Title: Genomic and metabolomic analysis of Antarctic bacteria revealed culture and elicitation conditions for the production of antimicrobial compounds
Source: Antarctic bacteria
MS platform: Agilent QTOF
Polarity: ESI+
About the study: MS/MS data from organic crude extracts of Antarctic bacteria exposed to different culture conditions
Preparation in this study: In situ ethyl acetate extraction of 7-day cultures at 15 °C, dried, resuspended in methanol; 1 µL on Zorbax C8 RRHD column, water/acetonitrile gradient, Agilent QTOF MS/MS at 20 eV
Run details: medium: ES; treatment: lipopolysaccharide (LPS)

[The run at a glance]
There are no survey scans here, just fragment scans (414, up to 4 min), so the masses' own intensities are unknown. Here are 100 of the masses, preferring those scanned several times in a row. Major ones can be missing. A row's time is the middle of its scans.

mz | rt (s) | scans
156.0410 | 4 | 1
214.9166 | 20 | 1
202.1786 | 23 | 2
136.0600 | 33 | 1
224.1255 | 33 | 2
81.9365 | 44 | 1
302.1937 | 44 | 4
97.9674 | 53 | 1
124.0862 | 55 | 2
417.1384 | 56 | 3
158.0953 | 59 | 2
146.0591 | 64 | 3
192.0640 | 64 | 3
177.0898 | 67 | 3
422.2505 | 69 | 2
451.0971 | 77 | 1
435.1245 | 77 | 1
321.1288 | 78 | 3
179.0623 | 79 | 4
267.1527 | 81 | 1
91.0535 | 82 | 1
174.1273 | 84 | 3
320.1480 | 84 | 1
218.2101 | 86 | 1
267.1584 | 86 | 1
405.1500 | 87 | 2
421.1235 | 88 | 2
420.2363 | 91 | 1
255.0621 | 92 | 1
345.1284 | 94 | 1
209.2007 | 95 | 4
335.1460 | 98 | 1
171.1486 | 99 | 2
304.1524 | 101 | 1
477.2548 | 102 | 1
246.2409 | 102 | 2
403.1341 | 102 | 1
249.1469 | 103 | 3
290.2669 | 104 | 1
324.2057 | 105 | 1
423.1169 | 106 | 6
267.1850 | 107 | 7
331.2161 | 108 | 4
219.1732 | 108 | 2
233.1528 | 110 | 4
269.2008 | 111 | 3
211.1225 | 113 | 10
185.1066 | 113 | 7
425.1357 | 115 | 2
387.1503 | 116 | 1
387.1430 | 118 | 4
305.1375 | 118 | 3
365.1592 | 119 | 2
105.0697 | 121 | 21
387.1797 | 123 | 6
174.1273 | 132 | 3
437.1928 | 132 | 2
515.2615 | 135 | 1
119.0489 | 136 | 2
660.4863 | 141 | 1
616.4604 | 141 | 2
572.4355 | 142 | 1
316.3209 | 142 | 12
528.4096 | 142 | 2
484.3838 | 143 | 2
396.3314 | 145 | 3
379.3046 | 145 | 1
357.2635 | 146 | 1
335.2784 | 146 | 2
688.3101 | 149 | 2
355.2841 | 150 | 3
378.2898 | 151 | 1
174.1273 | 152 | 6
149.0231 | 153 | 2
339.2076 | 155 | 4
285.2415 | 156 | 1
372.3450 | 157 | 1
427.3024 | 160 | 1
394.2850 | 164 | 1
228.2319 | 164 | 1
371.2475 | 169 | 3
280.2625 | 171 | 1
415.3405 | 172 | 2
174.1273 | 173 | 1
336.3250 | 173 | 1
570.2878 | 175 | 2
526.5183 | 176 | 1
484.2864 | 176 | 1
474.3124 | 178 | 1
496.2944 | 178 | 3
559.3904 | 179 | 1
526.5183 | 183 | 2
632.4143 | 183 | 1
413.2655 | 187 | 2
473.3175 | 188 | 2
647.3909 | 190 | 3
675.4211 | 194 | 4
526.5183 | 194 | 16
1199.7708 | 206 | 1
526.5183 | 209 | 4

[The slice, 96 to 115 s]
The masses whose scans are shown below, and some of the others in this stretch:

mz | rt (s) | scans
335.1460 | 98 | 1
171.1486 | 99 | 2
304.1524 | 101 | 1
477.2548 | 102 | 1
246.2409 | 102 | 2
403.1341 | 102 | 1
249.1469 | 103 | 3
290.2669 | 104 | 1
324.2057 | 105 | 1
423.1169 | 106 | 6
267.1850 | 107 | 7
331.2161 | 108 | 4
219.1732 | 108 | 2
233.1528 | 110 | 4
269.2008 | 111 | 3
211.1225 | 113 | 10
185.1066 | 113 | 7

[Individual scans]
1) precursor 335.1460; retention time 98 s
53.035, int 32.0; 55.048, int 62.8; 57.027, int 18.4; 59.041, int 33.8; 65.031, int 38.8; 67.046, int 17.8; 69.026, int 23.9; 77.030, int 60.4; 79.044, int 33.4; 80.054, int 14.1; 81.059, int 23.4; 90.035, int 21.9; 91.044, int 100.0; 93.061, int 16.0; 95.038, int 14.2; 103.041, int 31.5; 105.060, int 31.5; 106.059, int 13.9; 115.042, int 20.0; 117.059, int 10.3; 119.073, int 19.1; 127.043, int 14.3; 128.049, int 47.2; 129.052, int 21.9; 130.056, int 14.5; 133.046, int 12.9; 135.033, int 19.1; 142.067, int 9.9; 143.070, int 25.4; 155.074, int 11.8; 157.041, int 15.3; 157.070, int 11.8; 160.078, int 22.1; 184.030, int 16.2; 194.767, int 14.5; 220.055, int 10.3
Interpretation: Best ion formula, uncertain: C18H23O6+. A better scan would help confirm this. Some main peaks are unassigned, so the spectrum may be mixed.

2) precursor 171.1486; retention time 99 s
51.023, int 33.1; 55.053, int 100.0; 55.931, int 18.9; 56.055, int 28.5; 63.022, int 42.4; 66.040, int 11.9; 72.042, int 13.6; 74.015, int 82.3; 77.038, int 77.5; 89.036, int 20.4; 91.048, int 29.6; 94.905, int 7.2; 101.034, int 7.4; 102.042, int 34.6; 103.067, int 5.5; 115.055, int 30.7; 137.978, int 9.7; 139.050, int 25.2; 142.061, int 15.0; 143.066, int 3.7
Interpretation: Best ion formula, uncertain: C9H19N2O+. A better scan would help confirm this.

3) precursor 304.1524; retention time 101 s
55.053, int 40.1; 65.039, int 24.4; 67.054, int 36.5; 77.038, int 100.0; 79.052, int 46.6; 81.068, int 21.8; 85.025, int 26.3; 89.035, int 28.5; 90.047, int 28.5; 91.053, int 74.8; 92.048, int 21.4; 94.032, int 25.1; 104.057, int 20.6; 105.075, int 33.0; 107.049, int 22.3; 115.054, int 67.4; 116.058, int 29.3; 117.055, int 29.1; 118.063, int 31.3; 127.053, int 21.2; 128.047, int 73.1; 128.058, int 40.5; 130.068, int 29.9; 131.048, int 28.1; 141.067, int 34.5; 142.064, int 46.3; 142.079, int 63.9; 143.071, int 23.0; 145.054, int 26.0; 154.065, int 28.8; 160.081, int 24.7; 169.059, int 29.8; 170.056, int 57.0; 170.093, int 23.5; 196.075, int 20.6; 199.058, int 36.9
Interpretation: Likely formula C17H21NO4 ([M+H]+, ion C17H22NO4+).
Fragment ions:
55.053: C4H7+
65.039: C5H5+
67.054: C5H7+
77.038: C6H5+
91.053: C7H7+
92.048: C6H6N+
107.049: C7H7O+ loss of C10H15NO3
115.054: C9H7+ loss of C8H15NO4
117.055: C5H9O3+ loss of C12H13NO
127.053: C10H7+ loss of C7H15NO4
131.048: C9H7O+ loss of C8H15NO3
142.064: C10H8N+ loss of C7H14O4
143.071: C7H11O3+ loss of C10H11NO
154.065: C11H8N+ loss of C6H14O4

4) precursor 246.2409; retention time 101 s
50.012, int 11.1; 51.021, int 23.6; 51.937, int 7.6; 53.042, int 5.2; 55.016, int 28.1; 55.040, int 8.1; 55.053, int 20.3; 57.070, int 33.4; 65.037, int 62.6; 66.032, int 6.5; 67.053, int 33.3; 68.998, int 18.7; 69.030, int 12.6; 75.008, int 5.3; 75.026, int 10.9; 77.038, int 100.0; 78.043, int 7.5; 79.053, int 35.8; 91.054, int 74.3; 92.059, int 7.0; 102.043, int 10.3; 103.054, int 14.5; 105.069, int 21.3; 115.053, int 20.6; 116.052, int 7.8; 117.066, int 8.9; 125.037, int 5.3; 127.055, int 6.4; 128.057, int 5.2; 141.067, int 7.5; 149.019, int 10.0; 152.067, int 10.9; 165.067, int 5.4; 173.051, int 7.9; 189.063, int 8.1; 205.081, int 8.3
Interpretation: Best ion formula, uncertain: C14H32NO2+. A better scan would help confirm this.

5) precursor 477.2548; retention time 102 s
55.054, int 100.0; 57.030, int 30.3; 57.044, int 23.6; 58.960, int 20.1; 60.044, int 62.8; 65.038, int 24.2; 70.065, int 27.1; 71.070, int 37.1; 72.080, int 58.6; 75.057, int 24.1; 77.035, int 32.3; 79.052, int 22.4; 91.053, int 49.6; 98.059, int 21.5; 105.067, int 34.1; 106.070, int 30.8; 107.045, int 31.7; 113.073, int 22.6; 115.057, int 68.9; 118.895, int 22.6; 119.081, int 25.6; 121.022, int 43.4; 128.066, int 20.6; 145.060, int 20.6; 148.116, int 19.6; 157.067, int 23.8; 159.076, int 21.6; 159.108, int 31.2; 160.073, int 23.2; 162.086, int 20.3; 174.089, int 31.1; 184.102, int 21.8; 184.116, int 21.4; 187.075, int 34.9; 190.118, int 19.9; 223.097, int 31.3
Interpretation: Tentatively CC(C)C(N)C(=O)OC1C2(C(C)C)OC2C2OC23C2(C)CCC4=C(COC4=O)C2CC2OC213 (C25H33NO7, [M+NH4]+).
Possible structures for C25H33NO7 [M+NH4]+ (probability):
0.68 CC(C)C(N)C(=O)OC1C2(C(C)C)OC2C2OC23C2(C)CCC4=C(COC4=O)C2CC2OC213
0.32 other
Fragment ions:
55.054: C4H7+
57.044: C2H5N2+
60.044: C2H6NO+
65.038: C5H5+
70.065: C4H8N+
72.080: C4H10N+
91.053: C7H7+
98.059: C5H8NO+
107.045: C2H7N2O3+
119.081: C4H11N2O2+
145.060: C5H9N2O3+
159.076: C6H11N2O3+
187.075: C12H11O2+
223.097: C12H15O4+

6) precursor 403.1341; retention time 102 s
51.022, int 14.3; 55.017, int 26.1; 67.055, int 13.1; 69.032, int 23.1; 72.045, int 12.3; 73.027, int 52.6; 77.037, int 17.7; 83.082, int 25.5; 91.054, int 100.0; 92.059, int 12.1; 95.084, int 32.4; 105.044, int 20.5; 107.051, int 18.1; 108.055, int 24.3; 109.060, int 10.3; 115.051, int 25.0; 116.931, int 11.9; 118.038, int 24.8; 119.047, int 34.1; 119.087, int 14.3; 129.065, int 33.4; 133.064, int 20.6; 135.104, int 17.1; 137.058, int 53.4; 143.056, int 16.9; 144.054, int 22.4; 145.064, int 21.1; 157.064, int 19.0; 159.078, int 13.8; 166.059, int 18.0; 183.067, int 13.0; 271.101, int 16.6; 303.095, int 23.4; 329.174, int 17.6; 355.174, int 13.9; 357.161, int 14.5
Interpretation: Best ion formula, uncertain: C19H24NaO8+. A better scan would help confirm this.
Fragment ions:
51.022: C4H3+
55.017: C3H3O+
67.055: C5H7+
73.027: C3H5O2+
91.054: C7H7+
119.047: C6H8NaO+
133.064: C9H9O+
137.058: C6H10NaO2+
145.064: C10H9O+
157.064: C11H9O+

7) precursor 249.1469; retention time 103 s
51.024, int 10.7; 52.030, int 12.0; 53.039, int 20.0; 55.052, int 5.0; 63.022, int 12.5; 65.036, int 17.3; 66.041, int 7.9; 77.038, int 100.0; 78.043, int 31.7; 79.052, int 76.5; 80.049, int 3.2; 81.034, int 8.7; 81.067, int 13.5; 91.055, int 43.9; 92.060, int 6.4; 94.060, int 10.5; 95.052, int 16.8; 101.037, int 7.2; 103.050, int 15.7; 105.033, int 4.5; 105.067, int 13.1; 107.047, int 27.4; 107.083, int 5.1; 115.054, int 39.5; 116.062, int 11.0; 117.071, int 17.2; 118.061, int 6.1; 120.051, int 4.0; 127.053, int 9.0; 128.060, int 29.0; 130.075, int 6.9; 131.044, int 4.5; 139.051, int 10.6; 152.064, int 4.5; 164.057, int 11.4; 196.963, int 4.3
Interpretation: Likely formula C15H20O3 ([M+H]+, ion C15H21O3+).
Fragment ions:
51.024: C4H3+ loss of C11H18O3
53.039: C4H5+ loss of C11H16O3
55.052: C4H7+ loss of C11H14O3
63.022: C5H3+ loss of C10H18O3
77.038: C6H5+ loss of C9H16O3
79.052: C6H7+ loss of C9H14O3
81.034: C5H5O+ loss of C10H16O2
91.055: C7H7+ loss of C8H14O3
101.037: C8H5+ loss of C7H16O3
105.033: C7H5O+ loss of C8H16O2
107.047: C7H7O+ loss of C8H14O2
115.054: C9H7+ loss of C6H14O3
127.053: C10H7+

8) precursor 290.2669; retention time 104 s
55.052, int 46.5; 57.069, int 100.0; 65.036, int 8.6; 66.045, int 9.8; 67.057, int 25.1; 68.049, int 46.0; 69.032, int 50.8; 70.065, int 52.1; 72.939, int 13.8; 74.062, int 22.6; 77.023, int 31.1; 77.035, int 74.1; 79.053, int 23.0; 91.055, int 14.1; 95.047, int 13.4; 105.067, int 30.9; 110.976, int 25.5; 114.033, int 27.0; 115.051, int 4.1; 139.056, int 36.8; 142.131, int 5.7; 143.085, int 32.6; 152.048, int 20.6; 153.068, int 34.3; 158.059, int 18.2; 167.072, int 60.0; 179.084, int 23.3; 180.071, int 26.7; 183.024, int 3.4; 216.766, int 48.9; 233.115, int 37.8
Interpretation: Composition C16H36NO3+; not identified further. A better scan would help confirm this. Some main peaks are unassigned, so the spectrum may be mixed.

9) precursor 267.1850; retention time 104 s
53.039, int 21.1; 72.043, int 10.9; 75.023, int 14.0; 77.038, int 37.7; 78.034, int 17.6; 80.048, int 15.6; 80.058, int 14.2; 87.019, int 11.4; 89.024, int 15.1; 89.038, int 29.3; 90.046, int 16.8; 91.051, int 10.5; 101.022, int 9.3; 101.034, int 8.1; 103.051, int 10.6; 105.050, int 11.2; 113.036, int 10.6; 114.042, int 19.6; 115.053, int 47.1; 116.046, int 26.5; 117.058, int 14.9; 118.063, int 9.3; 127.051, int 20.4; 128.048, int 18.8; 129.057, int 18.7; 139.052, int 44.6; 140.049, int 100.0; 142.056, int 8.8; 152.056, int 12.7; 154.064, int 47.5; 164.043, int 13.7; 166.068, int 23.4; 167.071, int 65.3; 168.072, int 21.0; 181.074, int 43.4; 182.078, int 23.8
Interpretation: Reads as calcium adduct ion (CaC14H29NO+).

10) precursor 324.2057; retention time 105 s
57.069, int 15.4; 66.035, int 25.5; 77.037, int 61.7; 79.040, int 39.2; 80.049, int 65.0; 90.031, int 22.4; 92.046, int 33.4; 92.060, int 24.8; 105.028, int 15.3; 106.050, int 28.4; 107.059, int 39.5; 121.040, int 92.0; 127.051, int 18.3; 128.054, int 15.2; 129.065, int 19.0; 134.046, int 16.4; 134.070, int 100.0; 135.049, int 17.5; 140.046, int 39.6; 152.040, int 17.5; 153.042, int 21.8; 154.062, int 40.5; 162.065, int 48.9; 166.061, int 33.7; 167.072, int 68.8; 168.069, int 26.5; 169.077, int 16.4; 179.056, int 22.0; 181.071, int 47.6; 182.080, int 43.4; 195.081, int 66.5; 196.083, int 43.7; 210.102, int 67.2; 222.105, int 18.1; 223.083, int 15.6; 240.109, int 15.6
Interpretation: Likely formula C20H25N3O ([M+H]+, ion C20H26N3O+).
Fragment ions:
57.069: C4H9+
66.035: C4H4N+
77.037: C6H5+
80.049: C5H6N+
107.059: C6H7N2+
121.040: C6H5N2O+
134.070: C7H8N3+ loss of C13H18O
162.065: C8H8N3O+ loss of C12H18
195.081: C14H11O+ loss of C6H15N3
210.102: C13H12N3+ loss of C7H14O

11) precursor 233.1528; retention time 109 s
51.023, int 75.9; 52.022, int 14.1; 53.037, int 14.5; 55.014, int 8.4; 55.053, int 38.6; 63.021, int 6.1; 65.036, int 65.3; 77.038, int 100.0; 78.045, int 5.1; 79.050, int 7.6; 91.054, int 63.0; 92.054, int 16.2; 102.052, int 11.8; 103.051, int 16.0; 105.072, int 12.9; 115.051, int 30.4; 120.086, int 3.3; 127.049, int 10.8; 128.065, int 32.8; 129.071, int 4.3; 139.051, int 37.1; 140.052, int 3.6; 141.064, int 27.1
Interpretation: Composition C15H21O2+; not identified further. A better scan would help confirm this.
Fragment ions:
51.023: C4H3+ loss of C11H18O2
53.037: C4H5+ loss of C11H16O2
55.053: C4H7+ loss of C11H14O2
77.038: C6H5+ loss of C9H16O2
91.054: C7H7+ loss of C8H14O2

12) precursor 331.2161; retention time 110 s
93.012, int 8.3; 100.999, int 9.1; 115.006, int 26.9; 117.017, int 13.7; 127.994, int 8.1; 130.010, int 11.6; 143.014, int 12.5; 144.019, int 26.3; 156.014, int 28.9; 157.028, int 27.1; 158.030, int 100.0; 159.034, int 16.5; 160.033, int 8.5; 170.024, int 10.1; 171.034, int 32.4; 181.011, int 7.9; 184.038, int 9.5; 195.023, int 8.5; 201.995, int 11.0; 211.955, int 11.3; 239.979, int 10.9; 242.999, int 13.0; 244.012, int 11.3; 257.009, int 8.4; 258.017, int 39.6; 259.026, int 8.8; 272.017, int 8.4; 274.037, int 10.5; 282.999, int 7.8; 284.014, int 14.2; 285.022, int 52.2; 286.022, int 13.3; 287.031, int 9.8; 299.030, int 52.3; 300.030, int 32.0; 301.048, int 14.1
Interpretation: Best ion formula, uncertain: C23H27N2+. A better scan would help confirm this. Some main peaks are unassigned, so the spectrum may be mixed.

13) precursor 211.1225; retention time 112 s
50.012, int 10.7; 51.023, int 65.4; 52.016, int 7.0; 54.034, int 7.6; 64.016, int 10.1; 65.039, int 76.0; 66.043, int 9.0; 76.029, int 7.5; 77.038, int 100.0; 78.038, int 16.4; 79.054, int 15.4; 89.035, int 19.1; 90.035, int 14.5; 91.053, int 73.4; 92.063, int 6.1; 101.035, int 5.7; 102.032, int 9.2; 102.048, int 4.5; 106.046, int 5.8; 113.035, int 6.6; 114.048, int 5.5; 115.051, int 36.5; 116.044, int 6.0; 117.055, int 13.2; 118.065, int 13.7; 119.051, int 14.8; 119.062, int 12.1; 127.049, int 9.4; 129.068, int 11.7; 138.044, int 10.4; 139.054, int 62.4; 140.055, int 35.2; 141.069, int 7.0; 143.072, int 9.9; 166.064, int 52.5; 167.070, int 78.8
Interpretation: Likely formula C14H14N2 ([M+H]+, ion C14H15N2+).
Possible structures for C14H14N2 [M+H]+ (probability):
0.07 N,N-diphenylaziridin-1-amine, c1ccc(N(c2ccccc2)N2CC2)cc1
0.05 2-ethenyl-1,1-diphenylhydrazine, C=CNN(c1ccccc1)c1ccccc1
0.88 other
Fragment ions:
51.023: C4H3+ loss of C10H12N2
54.034: C3H4N+ loss of C11H11N
64.016: C4H2N+ loss of C10H13N
65.039: C5H5+ loss of C9H10N2
77.038: C6H5+ loss of C8H10N2
79.054: C6H7+ loss of C8H8N2
90.035: C6H4N+ loss of C8H11N
91.053: C7H7+ loss of C7H8N2
102.032: C7H4N+ loss of C7H11N
118.065: C8H8N+ loss of C6H7N
139.054: C11H7+ loss of C3H8N2
141.069: C11H9+ loss of C3H6N2
166.064: C12H8N+ loss of C2H7N

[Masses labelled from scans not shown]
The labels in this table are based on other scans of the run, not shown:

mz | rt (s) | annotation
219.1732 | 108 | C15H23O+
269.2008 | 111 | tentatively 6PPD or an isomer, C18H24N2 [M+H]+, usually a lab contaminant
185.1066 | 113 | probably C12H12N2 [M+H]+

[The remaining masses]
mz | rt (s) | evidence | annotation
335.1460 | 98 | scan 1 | tentatively C18H23O6+ (the spectrum may be mixed)
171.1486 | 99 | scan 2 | tentatively C9H19N2O+
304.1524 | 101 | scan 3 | probably C17H21NO4 [M+H]+
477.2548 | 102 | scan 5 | tentatively CC(C)C(N)C(=O)OC1C2(C(C)C)OC2C2OC23C2(C)CCC4=C(COC4=O)C2CC2OC213, C25H33NO7 [M+NH4]+
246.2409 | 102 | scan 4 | tentatively C14H32NO2+
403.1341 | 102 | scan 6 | tentatively C19H24NaO8+
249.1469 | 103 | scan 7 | probably C15H20O3 [M+H]+
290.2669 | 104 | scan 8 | probably C16H36NO3+ (the spectrum may be mixed)
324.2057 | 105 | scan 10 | probably C20H25N3O [M+H]+
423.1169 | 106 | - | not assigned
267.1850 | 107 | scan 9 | probably a calcium adduct ion
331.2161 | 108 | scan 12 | tentatively C23H27N2+ (the spectrum may be mixed)
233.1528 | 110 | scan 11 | probably C15H21O2+
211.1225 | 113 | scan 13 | probably C14H14N2 [M+H]+